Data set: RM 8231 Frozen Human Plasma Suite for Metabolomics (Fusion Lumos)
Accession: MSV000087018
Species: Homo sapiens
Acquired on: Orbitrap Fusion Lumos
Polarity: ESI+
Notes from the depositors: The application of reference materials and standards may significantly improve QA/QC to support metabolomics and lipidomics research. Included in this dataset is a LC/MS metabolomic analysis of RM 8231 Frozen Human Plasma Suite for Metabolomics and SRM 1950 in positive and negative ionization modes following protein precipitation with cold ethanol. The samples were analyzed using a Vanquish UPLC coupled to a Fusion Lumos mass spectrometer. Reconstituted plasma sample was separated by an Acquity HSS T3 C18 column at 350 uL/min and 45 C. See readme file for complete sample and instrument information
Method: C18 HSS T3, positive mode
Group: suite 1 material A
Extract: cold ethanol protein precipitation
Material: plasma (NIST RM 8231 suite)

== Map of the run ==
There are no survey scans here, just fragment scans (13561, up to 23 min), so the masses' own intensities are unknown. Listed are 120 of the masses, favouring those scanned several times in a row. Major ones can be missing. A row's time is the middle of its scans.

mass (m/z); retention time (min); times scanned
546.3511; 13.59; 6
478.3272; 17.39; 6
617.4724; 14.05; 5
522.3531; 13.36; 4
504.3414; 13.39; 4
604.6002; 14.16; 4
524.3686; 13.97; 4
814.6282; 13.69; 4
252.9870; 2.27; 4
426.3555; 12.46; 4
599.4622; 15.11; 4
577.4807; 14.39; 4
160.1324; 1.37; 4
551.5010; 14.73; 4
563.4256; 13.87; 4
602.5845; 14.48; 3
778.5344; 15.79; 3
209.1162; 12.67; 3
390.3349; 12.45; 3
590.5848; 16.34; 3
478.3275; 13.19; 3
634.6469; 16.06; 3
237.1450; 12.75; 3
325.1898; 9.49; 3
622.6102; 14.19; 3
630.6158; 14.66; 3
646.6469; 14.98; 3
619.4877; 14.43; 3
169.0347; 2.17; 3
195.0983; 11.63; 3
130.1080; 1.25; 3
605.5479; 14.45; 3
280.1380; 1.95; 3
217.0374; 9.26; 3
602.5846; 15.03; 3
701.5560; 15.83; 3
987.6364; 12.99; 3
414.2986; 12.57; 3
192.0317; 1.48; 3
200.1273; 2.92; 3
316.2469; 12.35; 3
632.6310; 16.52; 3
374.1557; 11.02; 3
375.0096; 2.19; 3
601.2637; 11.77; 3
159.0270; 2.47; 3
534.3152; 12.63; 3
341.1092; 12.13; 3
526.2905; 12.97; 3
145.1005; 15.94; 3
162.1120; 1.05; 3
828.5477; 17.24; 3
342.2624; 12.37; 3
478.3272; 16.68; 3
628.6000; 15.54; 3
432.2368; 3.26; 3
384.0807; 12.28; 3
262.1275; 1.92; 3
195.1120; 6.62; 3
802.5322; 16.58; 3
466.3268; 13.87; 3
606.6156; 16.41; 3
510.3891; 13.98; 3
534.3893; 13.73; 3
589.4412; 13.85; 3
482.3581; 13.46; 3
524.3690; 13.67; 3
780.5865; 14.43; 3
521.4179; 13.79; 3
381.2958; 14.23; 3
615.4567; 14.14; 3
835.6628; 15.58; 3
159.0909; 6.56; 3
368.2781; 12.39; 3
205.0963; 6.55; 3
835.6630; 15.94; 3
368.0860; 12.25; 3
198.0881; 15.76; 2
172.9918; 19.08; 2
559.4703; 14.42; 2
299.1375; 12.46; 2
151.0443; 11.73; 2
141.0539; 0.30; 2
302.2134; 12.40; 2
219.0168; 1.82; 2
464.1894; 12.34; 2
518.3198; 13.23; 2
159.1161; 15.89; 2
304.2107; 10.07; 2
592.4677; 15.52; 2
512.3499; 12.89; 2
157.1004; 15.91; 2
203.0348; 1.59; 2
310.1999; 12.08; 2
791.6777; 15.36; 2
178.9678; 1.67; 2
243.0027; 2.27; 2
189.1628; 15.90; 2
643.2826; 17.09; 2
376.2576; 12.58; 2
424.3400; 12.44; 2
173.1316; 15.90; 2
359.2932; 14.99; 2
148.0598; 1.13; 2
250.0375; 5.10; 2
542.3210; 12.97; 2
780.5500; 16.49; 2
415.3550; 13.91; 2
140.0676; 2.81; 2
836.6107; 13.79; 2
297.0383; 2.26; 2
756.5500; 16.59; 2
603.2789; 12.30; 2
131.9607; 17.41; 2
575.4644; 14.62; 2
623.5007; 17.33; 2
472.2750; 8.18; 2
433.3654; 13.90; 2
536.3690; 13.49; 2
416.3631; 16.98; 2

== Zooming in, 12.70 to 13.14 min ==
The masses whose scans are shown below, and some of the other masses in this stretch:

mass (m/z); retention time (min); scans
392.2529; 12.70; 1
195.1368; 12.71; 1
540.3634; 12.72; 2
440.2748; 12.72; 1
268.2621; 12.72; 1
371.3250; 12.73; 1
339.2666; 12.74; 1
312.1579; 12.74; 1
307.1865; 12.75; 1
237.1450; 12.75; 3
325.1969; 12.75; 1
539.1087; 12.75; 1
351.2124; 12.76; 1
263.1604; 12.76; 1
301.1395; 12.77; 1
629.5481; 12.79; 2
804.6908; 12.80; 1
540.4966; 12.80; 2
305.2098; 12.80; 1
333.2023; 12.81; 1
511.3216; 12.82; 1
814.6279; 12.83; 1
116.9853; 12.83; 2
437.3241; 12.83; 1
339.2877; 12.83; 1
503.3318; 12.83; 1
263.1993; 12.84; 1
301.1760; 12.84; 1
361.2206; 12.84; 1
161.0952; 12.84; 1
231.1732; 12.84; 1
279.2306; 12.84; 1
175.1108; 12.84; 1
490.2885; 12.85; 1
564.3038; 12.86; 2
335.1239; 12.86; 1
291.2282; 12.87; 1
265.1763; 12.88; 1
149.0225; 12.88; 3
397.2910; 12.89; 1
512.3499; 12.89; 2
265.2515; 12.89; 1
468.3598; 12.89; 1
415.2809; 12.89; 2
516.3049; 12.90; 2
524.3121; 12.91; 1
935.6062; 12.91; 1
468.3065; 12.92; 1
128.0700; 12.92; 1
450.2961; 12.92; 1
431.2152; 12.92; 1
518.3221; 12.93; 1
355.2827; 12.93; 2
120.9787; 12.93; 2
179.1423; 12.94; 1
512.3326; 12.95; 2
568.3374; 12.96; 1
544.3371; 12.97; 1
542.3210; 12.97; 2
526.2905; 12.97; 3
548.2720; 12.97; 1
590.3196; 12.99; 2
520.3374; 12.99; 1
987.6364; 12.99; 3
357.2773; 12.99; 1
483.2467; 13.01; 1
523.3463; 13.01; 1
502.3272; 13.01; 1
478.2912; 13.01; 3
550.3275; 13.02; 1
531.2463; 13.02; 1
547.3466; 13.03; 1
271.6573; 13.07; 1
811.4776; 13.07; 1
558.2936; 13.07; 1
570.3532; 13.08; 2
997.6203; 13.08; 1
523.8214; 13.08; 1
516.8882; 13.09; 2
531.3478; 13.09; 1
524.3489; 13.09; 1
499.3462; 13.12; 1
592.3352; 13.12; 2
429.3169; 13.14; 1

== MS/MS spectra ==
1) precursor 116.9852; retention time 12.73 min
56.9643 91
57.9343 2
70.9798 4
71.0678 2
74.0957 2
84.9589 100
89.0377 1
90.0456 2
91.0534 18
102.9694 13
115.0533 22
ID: Reads as inorganic or metal-containing ion.

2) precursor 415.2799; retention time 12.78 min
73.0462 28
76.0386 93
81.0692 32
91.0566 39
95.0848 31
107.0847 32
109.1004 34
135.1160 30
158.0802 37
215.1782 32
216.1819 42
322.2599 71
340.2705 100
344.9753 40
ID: Small ions: 158.0802 C7H12NO3+, 135.1160 C10H15+, 109.1004 C8H13+, 107.0847 C8H11+, 95.0848 C7H11+, 81.0692 C6H9+, 76.0386 C2H6NO2+. No formula scored well. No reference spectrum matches.

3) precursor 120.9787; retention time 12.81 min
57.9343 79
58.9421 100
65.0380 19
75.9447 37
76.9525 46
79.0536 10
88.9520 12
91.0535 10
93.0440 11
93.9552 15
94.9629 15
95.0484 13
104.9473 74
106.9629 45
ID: Reads as inorganic or metal-containing ion.

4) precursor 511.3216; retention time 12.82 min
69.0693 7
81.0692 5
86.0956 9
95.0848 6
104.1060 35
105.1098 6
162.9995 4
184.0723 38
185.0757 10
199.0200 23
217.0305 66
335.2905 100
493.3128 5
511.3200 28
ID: Precursor loses C6H8O6 to 335.2905. Small ions: 104.1060 C5H14NO+, 95.0848 C7H11+, 86.0956 C5H12N+, 81.0692 C6H9+, 69.0693 C5H9+. No formula scored well. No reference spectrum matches.

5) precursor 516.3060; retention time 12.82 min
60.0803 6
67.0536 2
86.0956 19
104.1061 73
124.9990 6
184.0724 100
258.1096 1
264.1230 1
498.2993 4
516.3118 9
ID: Level 3: LPC 18:4 | C26H46NO7P | [M+H]+.
Peaks:
- 184.0724 C5H15NO4P+
- 124.9990 C2H6O4P+
- 104.1061 C5H14NO+
- 86.0956 C5H12N+
- 60.0803 C3H10N+

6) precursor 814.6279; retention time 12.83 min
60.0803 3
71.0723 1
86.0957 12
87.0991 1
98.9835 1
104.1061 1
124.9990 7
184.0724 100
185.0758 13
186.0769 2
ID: Level 3: PC 38:2 | C46H88NO8P | [M+H]+. Sum composition; the individual chains are not resolved.
Peaks:
- 184.0724 C5H15NO4P+
- 124.9990 C2H6O4P+
- 86.0957 C5H12N+

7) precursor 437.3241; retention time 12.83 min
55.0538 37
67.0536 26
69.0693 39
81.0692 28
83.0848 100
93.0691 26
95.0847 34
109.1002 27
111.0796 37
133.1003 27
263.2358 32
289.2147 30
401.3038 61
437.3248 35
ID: Tentative composition C26H45O5+.
Structure candidates for C26H44O5 [M+H]+, most likely first:
- Strasseriolide B, CC1=CC(C)CCC(O)C(C)=CC(C)CC(C)CCC(C(C)C(=O)O)OC(=O)C(C)C1, p=14%
- not listed, p=86%
Peaks:
- 437.3248 C26H45O5+ precursor
- 289.2147 C19H29O2+
- 263.2358 C18H31O+
- 133.1003 C10H13+
- 111.0796 C7H11O+
- 109.1002 C8H13+
- 95.0847 C7H11+
- 93.0691 C7H9+
- 83.0848 C6H11+
- 81.0692 C6H9+
- 69.0693 C5H9+
- 67.0536 C5H7+
- 55.0538 C4H7+

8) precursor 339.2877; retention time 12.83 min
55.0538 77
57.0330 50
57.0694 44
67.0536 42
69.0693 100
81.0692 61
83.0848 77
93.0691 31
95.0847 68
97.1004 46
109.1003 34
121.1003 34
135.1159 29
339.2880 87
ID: C21H39O3+; most likely C21H40O4 as [M+H-H2O]+. No structure assigned. Class: Glycerolipids.
Peaks:
- 339.2880 C21H39O3+ precursor
- 135.1159 C10H15+
- 121.1003 C9H13+
- 109.1003 C8H13+
- 97.1004 C7H13+
- 95.0847 C7H11+
- 93.0691 C7H9+
- 83.0848 C6H11+
- 81.0692 C6H9+
- 69.0693 C5H9+
- 67.0536 C5H7+
- 57.0694 C4H9+
- 57.0330 C3H5O+
- 55.0538 C4H7+

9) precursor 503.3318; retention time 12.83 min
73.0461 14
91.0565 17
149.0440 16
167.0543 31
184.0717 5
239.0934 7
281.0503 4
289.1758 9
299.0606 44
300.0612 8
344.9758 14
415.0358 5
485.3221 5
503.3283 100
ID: Reads as siloxane background ion.

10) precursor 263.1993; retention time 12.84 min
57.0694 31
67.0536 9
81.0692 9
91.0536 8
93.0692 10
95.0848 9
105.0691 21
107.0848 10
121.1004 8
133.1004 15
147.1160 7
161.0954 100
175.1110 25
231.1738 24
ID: Ion formula C17H27O2+; adduct and structure open.
Peaks:
- 175.1110 C12H15O+ (C5H12O lost)
- 161.0954 C11H13O+
- 147.1160 C11H15+
- 133.1004 C10H13+
- 121.1004 C9H13+
- 107.0848 C8H11+
- 105.0691 C8H9+
- 95.0848 C7H11+
- 93.0692 C7H9+
- 91.0536 C7H7+
- 81.0692 C6H9+
- 67.0536 C5H7+
- 57.0694 C4H9+

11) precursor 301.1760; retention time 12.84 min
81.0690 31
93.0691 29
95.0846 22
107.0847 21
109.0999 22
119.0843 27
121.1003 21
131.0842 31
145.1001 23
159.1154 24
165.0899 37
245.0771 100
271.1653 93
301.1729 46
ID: Precursor loses CH2O to 271.1653. Small ions: 165.0899 C10H13O2+, 159.1154 C12H15+, 145.1001 C11H13+, 131.0842 C10H11+, 121.1003 C9H13+, 119.0843 C9H11+, 109.0999 C8H13+, 107.0847 C8H11+, 95.0846 C7H11+, 93.0691 C7H9+, 81.0690 C6H9+. No formula scored well. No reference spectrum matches.

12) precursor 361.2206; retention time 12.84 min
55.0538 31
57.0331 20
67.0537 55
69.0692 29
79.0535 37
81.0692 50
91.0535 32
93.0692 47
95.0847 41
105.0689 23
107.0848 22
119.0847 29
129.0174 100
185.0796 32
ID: [M+H]+ of C18H32O7; best candidate, uncertain: Tributyl citrate, CCCCOC(=O)CC(O)(CC(=O)OCCCC)C(=O)OCCCC. This ion alone may not settle the call.
Peaks:
- 185.0796 C9H13O4+
- 129.0174 C5H5O4+
- 119.0847 C9H11+
- 107.0848 C8H11+
- 105.0689 C8H9+
- 95.0847 C7H11+
- 93.0692 C7H9+
- 91.0535 C7H7+
- 81.0692 C6H9+
- 79.0535 C6H7+
- 69.0692 C5H9+
- 67.0537 C5H7+
- 57.0331 C3H5O+
- 55.0538 C4H7+

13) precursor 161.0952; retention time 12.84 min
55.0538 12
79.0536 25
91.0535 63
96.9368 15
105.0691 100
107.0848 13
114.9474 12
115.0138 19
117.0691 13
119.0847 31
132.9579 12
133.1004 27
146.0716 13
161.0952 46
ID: Ion formula C11H13O+; adduct and structure open. Possibly formed in the source.
Peaks:
- 161.0952 C11H13O+ precursor
- 146.0716 C10H10O+•
- 133.1004 C10H13+ (CO lost)
- 119.0847 C9H11+ (C2H2O lost)
- 117.0691 C9H9+ (C2H4O lost)
- 107.0848 C8H11+ (C3H2O lost)
- 105.0691 C8H9+ (C3H4O lost)
- 91.0535 C7H7+ (C4H6O lost)
- 79.0536 C6H7+ (C5H6O lost)
- 55.0538 C4H7+

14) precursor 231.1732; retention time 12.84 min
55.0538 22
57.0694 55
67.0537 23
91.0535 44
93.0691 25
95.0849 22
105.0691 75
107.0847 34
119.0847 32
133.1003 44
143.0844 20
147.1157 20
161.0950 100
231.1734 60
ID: Ion formula C16H23O+; adduct and structure open.
Peaks:
- 231.1734 C16H23O+ precursor
- 161.0950 C11H13O+ (C5H10 lost)
- 147.1157 C11H15+ (C5H8O lost)
- 143.0844 C11H11+ (C5H12O lost)
- 133.1003 C10H13+ (C6H10O lost)
- 119.0847 C9H11+
- 107.0847 C8H11+
- 105.0691 C8H9+
- 95.0849 C7H11+
- 93.0691 C7H9+
- 91.0535 C7H7+
- 67.0537 C5H7+
- 57.0694 C4H9+
- 55.0538 C4H7+

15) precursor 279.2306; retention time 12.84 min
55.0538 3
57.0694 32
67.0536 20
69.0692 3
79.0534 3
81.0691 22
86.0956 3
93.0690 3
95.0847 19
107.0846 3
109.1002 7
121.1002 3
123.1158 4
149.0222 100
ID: Ion formula C18H31O2+; adduct and structure open. Much of the strong signal is not assigned to this ion.

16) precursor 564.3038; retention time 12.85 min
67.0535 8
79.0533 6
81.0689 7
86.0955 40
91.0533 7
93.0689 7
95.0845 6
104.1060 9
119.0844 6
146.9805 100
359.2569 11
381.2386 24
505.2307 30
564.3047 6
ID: Probably LPC 20:5, C28H48NO7P, as [M+Na]+.
Peaks:
- 564.3047 C28H48NNaO7P+ precursor
- 505.2307 C25H39NaO7P+ (C3H9N lost)
- 146.9805 C2H5NaO4P+
- 119.0844 C9H11+
- 104.1060 C5H14NO+
- 95.0845 C7H11+
- 93.0689 C7H9+
- 91.0533 C7H7+
- 86.0955 C5H12N+
- 81.0689 C6H9+
- 79.0533 C6H7+
- 67.0535 C5H7+

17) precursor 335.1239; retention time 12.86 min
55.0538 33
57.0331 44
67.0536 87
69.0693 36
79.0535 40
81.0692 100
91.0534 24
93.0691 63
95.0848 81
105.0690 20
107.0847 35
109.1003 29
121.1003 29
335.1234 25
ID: C19H20NaO4+; most likely C19H20O4 as [M+Na]+. No structure assigned. This ion alone may not settle the call.
Peaks:
- 335.1234 C19H20NaO4+ precursor
- 121.1003 C9H13+
- 109.1003 C8H13+
- 107.0847 C8H11+
- 105.0690 C8H9+
- 95.0848 C7H11+
- 93.0691 C7H9+
- 91.0534 C7H7+
- 81.0692 C6H9+
- 79.0535 C6H7+
- 69.0693 C5H9+
- 67.0536 C5H7+
- 57.0331 C3H5O+
- 55.0538 C4H7+

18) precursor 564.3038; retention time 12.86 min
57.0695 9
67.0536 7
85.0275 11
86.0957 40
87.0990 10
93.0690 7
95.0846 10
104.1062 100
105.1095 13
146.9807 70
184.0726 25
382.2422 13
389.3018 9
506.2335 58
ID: Tentatively the lipid LPC 20:5 (C28H48NO7P, [M+Na]+).
Peaks:
- 389.3018 C25H41O3+
- 146.9807 C2H5NaO4P+
- 104.1062 C5H14NO+
- 95.0846 C7H11+
- 93.0690 C7H9+
- 86.0957 C5H12N+
- 85.0275 C4H5O2+
- 67.0536 C5H7+
- 57.0695 C4H9+

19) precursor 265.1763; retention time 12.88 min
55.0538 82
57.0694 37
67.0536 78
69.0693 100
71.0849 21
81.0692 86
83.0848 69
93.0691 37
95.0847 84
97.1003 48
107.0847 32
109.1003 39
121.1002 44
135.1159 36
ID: Tentative composition C14H26NaO3+.
Peaks:
- 135.1159 C10H15+
- 121.1002 C9H13+
- 109.1003 C8H13+
- 107.0847 C8H11+
- 97.1003 C7H13+
- 95.0847 C7H11+
- 93.0691 C7H9+
- 83.0848 C6H11+
- 81.0692 C6H9+
- 71.0849 C5H11+
- 69.0693 C5H9+
- 67.0536 C5H7+
- 57.0694 C4H9+
- 55.0538 C4H7+

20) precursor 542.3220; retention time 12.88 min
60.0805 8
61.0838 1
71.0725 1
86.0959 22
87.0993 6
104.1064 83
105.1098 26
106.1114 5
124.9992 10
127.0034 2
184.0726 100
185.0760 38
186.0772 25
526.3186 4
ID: LPC 20:5, C28H48NO7P, [M+H]+; lysophosphatidylcholine by its class-specific fragments.
Peaks:
- 184.0726 C5H15NO4P+
- 124.9992 C2H6O4P+
- 104.1064 C5H14NO+
- 86.0959 C5H12N+
- 60.0805 C3H10N+

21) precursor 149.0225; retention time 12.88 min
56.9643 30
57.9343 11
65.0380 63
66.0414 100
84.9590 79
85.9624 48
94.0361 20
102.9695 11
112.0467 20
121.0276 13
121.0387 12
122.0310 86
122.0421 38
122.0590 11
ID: Ion formula C8H5O3+; adduct and structure open. A better scan would help confirm this. Much of the strong signal is not assigned to this ion.

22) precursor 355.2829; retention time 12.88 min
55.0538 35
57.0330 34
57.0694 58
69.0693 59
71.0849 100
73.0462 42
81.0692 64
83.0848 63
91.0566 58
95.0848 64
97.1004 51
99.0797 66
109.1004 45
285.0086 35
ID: Ion formula C21H39O4+; adduct and structure open.
Peaks:
- 109.1004 C8H13+
- 99.0797 C6H11O+
- 97.1004 C7H13+
- 95.0848 C7H11+
- 83.0848 C6H11+
- 81.0692 C6H9+
- 71.0849 C5H11+
- 69.0693 C5H9+
- 57.0694 C4H9+
- 57.0330 C3H5O+
- 55.0538 C4H7+

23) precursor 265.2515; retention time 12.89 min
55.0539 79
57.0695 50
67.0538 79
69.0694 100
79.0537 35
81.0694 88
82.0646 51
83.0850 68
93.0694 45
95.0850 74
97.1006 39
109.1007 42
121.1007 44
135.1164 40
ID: Lipid FA 18:1 (C18H34O2, [M+H-H2O]+), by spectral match. The chain is known only by its carbons and double bonds. Class: fatty acid.
Peaks:
- 135.1164 C10H15+
- 121.1007 C9H13+
- 109.1007 C8H13+
- 97.1006 C7H13+
- 95.0850 C7H11+
- 93.0694 C7H9+
- 83.0850 C6H11+
- 81.0694 C6H9+
- 79.0537 C6H7+
- 69.0694 C5H9+
- 67.0538 C5H7+
- 57.0695 C4H9+
- 55.0539 C4H7+

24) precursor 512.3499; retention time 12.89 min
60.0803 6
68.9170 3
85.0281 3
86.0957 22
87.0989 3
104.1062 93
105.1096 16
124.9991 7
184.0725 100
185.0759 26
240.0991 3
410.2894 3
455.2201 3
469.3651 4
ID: Small ions: 104.1062 C5H14NO+, 86.0957 C5H12N+, 60.0803 C3H10N+. No formula scored well. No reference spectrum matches.

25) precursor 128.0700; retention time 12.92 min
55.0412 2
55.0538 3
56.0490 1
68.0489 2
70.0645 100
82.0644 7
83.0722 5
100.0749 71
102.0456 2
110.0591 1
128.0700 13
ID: Ion formula C6H10NO2+; adduct and structure open.
Structure candidates for C6H9NO2 [M+H]+, most likely first:
- 5,6,7,7a-tetrahydro-3H-pyrrolo[1,2-c][1,3]oxazol-1-one, O=C1OCN2CCCC12, p=21%
- not listed, p=79%
Peaks:
- 128.0700 C6H10NO2+ precursor
- 100.0749 C5H10NO+ (CO lost)
- 82.0644 C5H8N+ (CH2O2 lost)
- 70.0645 C4H8N+ (C2H2O2 lost)

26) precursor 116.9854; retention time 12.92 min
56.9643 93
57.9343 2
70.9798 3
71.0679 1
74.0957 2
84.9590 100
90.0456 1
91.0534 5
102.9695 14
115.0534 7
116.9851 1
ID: Reads as inorganic or metal-containing ion.

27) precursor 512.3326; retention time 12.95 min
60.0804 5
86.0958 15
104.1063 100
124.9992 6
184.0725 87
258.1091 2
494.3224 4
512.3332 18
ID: Tentatively the lipid LPC 16:0;O (C24H50NO8P, [M+H]+).
Peaks:
- 512.3332 C24H51NO8P+ precursor
- 184.0725 C5H15NO4P+
- 124.9992 C2H6O4P+
- 104.1063 C5H14NO+
- 86.0958 C5H12N+
- 60.0804 C3H10N+

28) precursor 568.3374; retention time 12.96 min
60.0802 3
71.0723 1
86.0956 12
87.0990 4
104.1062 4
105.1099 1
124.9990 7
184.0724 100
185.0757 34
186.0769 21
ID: LPC 22:6, C30H50NO7P, [M+H]+; lysophosphatidylcholine by its class-specific fragments.
Peaks:
- 184.0724 C5H15NO4P+
- 124.9990 C2H6O4P+
- 104.1062 C5H14NO+
- 86.0956 C5H12N+

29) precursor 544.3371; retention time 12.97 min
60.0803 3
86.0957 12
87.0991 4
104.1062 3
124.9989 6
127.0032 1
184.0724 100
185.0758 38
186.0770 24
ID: lysophosphatidylcholine; LPC 20:4; C28H50NO7P; [M+H]+. Double-bond position and branching are not determined.
Peaks:
- 184.0724 C5H15NO4P+
- 124.9989 C2H6O4P+
- 86.0957 C5H12N+

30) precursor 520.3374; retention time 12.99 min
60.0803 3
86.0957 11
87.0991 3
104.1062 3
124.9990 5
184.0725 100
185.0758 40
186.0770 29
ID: LPC 18:2, C26H50NO7P, [M+H]+; lysophosphatidylcholine by its class-specific fragments. Double-bond position and branching are not determined.
Peaks:
- 184.0725 C5H15NO4P+
- 124.9990 C2H6O4P+
- 86.0957 C5H12N+

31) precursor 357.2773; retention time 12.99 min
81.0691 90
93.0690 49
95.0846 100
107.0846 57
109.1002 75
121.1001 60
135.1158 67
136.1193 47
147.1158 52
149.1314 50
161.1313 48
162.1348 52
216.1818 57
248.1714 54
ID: Ion formula C24H37O2+; adduct and structure open.
Peaks:
- 161.1313 C12H17+
- 149.1314 C11H17+
- 147.1158 C11H15+
- 135.1158 C10H15+
- 121.1001 C9H13+
- 109.1002 C8H13+
- 107.0846 C8H11+
- 95.0846 C7H11+
- 93.0690 C7H9+
- 81.0691 C6H9+

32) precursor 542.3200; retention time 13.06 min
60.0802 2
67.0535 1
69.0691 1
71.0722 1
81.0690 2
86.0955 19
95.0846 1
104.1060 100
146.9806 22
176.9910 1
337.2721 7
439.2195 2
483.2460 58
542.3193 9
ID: Appears at about the same time as scan 30, and the two masses fit one molecule, C26H50NO7P, as [M+H]+ there and [M+Na]+ here. The ion is then C26H50NNaO7P+.
Peaks:
- 542.3193 C26H50NNaO7P+ precursor
- 483.2460 C23H41NaO7P+ (C3H9N lost)
- 337.2721 C21H37O3+
- 146.9806 C2H5NaO4P+
- 104.1060 C5H14NO+
- 86.0955 C5H12N+

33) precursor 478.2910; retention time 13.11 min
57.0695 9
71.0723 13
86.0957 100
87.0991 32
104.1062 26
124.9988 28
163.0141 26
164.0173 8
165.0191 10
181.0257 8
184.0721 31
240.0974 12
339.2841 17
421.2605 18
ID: lysophosphatidylcholine; LPC 15:2; C23H44NO7P; [M+H]+. Double-bond position and branching are not determined.
Peaks:
- 240.0974 C8H19NO5P+
- 184.0721 C5H15NO4P+
- 163.0141 C5H8O4P+
- 124.9988 C2H6O4P+
- 104.1062 C5H14NO+
- 86.0957 C5H12N+
- 57.0695 C4H9+

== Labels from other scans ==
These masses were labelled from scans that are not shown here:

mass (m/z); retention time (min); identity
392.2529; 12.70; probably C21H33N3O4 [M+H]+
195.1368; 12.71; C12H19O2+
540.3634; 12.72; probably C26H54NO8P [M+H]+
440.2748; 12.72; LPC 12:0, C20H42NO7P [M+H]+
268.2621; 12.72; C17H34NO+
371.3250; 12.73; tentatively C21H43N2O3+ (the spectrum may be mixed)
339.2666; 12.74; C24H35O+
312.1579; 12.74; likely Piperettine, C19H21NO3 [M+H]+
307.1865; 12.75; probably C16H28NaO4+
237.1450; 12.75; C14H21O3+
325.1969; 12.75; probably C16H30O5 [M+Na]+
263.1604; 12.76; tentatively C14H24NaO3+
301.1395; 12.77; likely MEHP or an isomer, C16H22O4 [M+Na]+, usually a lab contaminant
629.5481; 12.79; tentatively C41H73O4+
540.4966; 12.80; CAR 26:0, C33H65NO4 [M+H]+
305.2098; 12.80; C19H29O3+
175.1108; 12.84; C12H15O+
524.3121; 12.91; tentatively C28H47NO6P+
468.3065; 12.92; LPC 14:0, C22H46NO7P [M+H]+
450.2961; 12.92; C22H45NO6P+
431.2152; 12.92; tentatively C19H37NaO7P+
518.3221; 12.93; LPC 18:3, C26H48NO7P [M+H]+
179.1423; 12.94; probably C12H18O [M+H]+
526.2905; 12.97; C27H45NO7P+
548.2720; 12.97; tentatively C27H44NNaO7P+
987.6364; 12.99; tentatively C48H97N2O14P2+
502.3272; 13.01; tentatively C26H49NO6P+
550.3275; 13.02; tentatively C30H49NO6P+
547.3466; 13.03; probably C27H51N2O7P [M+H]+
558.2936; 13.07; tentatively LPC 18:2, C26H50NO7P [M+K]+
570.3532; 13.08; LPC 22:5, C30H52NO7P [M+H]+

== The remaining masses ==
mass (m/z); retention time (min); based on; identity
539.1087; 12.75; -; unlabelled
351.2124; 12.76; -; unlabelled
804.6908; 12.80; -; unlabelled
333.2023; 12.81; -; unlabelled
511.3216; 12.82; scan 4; unlabelled
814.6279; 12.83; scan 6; PC 38:2, C46H88NO8P [M+H]+
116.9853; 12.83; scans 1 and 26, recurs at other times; probably an inorganic or metal-containing ion (perhaps background, or a peak's tail)
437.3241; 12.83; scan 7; tentatively C26H45O5+
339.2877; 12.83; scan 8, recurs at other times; probably C21H40O4 [M+H-H2O]+ (perhaps background, or a peak's tail)
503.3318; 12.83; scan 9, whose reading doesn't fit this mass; unlabelled
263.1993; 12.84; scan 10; C17H27O2+
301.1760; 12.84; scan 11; unlabelled
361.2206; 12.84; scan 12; tentatively Tributyl citrate, C18H32O7 [M+H]+, usually a lab contaminant
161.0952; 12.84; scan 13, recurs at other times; C11H13O+ (perhaps background, or a peak's tail)
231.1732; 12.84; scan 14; C16H23O+
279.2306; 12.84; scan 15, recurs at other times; probably C18H31O2+ (the spectrum may be mixed) (perhaps background, or a peak's tail)
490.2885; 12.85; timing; probably [M+Na]+ of the molecule that gives 468.3065 (LPC 14:0)
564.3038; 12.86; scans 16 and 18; likely LPC 20:5, C28H48NO7P [M+Na]+
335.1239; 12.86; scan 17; probably C19H20O4 [M+Na]+
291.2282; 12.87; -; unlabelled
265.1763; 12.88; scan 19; tentatively C14H26NaO3+
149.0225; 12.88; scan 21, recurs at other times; probably C8H5O3+ (the spectrum may be mixed) (perhaps background, or a peak's tail)
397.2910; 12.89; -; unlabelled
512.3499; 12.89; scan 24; unlabelled
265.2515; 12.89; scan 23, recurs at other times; putatively FA 18:1, C18H34O2 [M+H-H2O]+ (perhaps background, or a peak's tail)
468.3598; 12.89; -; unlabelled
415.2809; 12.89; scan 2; unlabelled
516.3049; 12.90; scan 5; LPC 18:4, C26H46NO7P [M+H]+
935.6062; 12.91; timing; probably [2M+H]+ of the molecule that gives 468.3065 (LPC 14:0)
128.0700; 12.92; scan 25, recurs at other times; C6H10NO2+ (perhaps background, or a peak's tail)
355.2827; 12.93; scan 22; C21H39O4+
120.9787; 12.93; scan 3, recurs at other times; probably an inorganic or metal-containing ion (perhaps background, or a peak's tail)
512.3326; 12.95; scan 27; tentatively LPC 16:0;O, C24H50NO8P [M+H]+
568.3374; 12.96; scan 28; LPC 22:6, C30H50NO7P [M+H]+
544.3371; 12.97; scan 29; LPC 20:4, C28H50NO7P [M+H]+
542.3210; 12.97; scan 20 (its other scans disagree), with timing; LPC 20:5, C28H48NO7P [M+H]+, though it may just be [M+Na]+ of the molecule that gives 520.3374 (LPC 18:2)
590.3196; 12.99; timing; probably [M+Na]+ of the molecule that gives 568.3374 (LPC 22:6)
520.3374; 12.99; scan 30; LPC 18:2, C26H50NO7P [M+H]+
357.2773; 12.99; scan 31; C24H37O2+
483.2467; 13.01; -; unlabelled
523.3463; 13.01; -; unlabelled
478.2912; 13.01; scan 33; LPC 15:2, C23H44NO7P [M+H]+
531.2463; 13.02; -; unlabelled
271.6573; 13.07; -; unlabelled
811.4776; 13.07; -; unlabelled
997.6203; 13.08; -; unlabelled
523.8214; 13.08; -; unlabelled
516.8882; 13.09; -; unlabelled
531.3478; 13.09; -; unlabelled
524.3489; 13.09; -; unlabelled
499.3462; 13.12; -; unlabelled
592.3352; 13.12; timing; probably [M+Na]+ of the molecule that gives 570.3532 (LPC 22:5)
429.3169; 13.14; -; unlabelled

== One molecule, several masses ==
- At 12.92 min, 3 masses probably come from one molecule, LPC 14:0 (C22H46NO7P): 468.3065 [M+H]+, 490.2885 [M+Na]+ and 935.6062 [2M+H]+.
- At 12.96 min, 2 masses probably come from one molecule, LPC 22:6 (C30H50NO7P): 568.3374 [M+H]+ and 590.3196 [M+Na]+.
- At 13.08 min, 2 masses probably come from one molecule, LPC 22:5 (C30H52NO7P): 570.3532 [M+H]+ and 592.3352 [M+Na]+.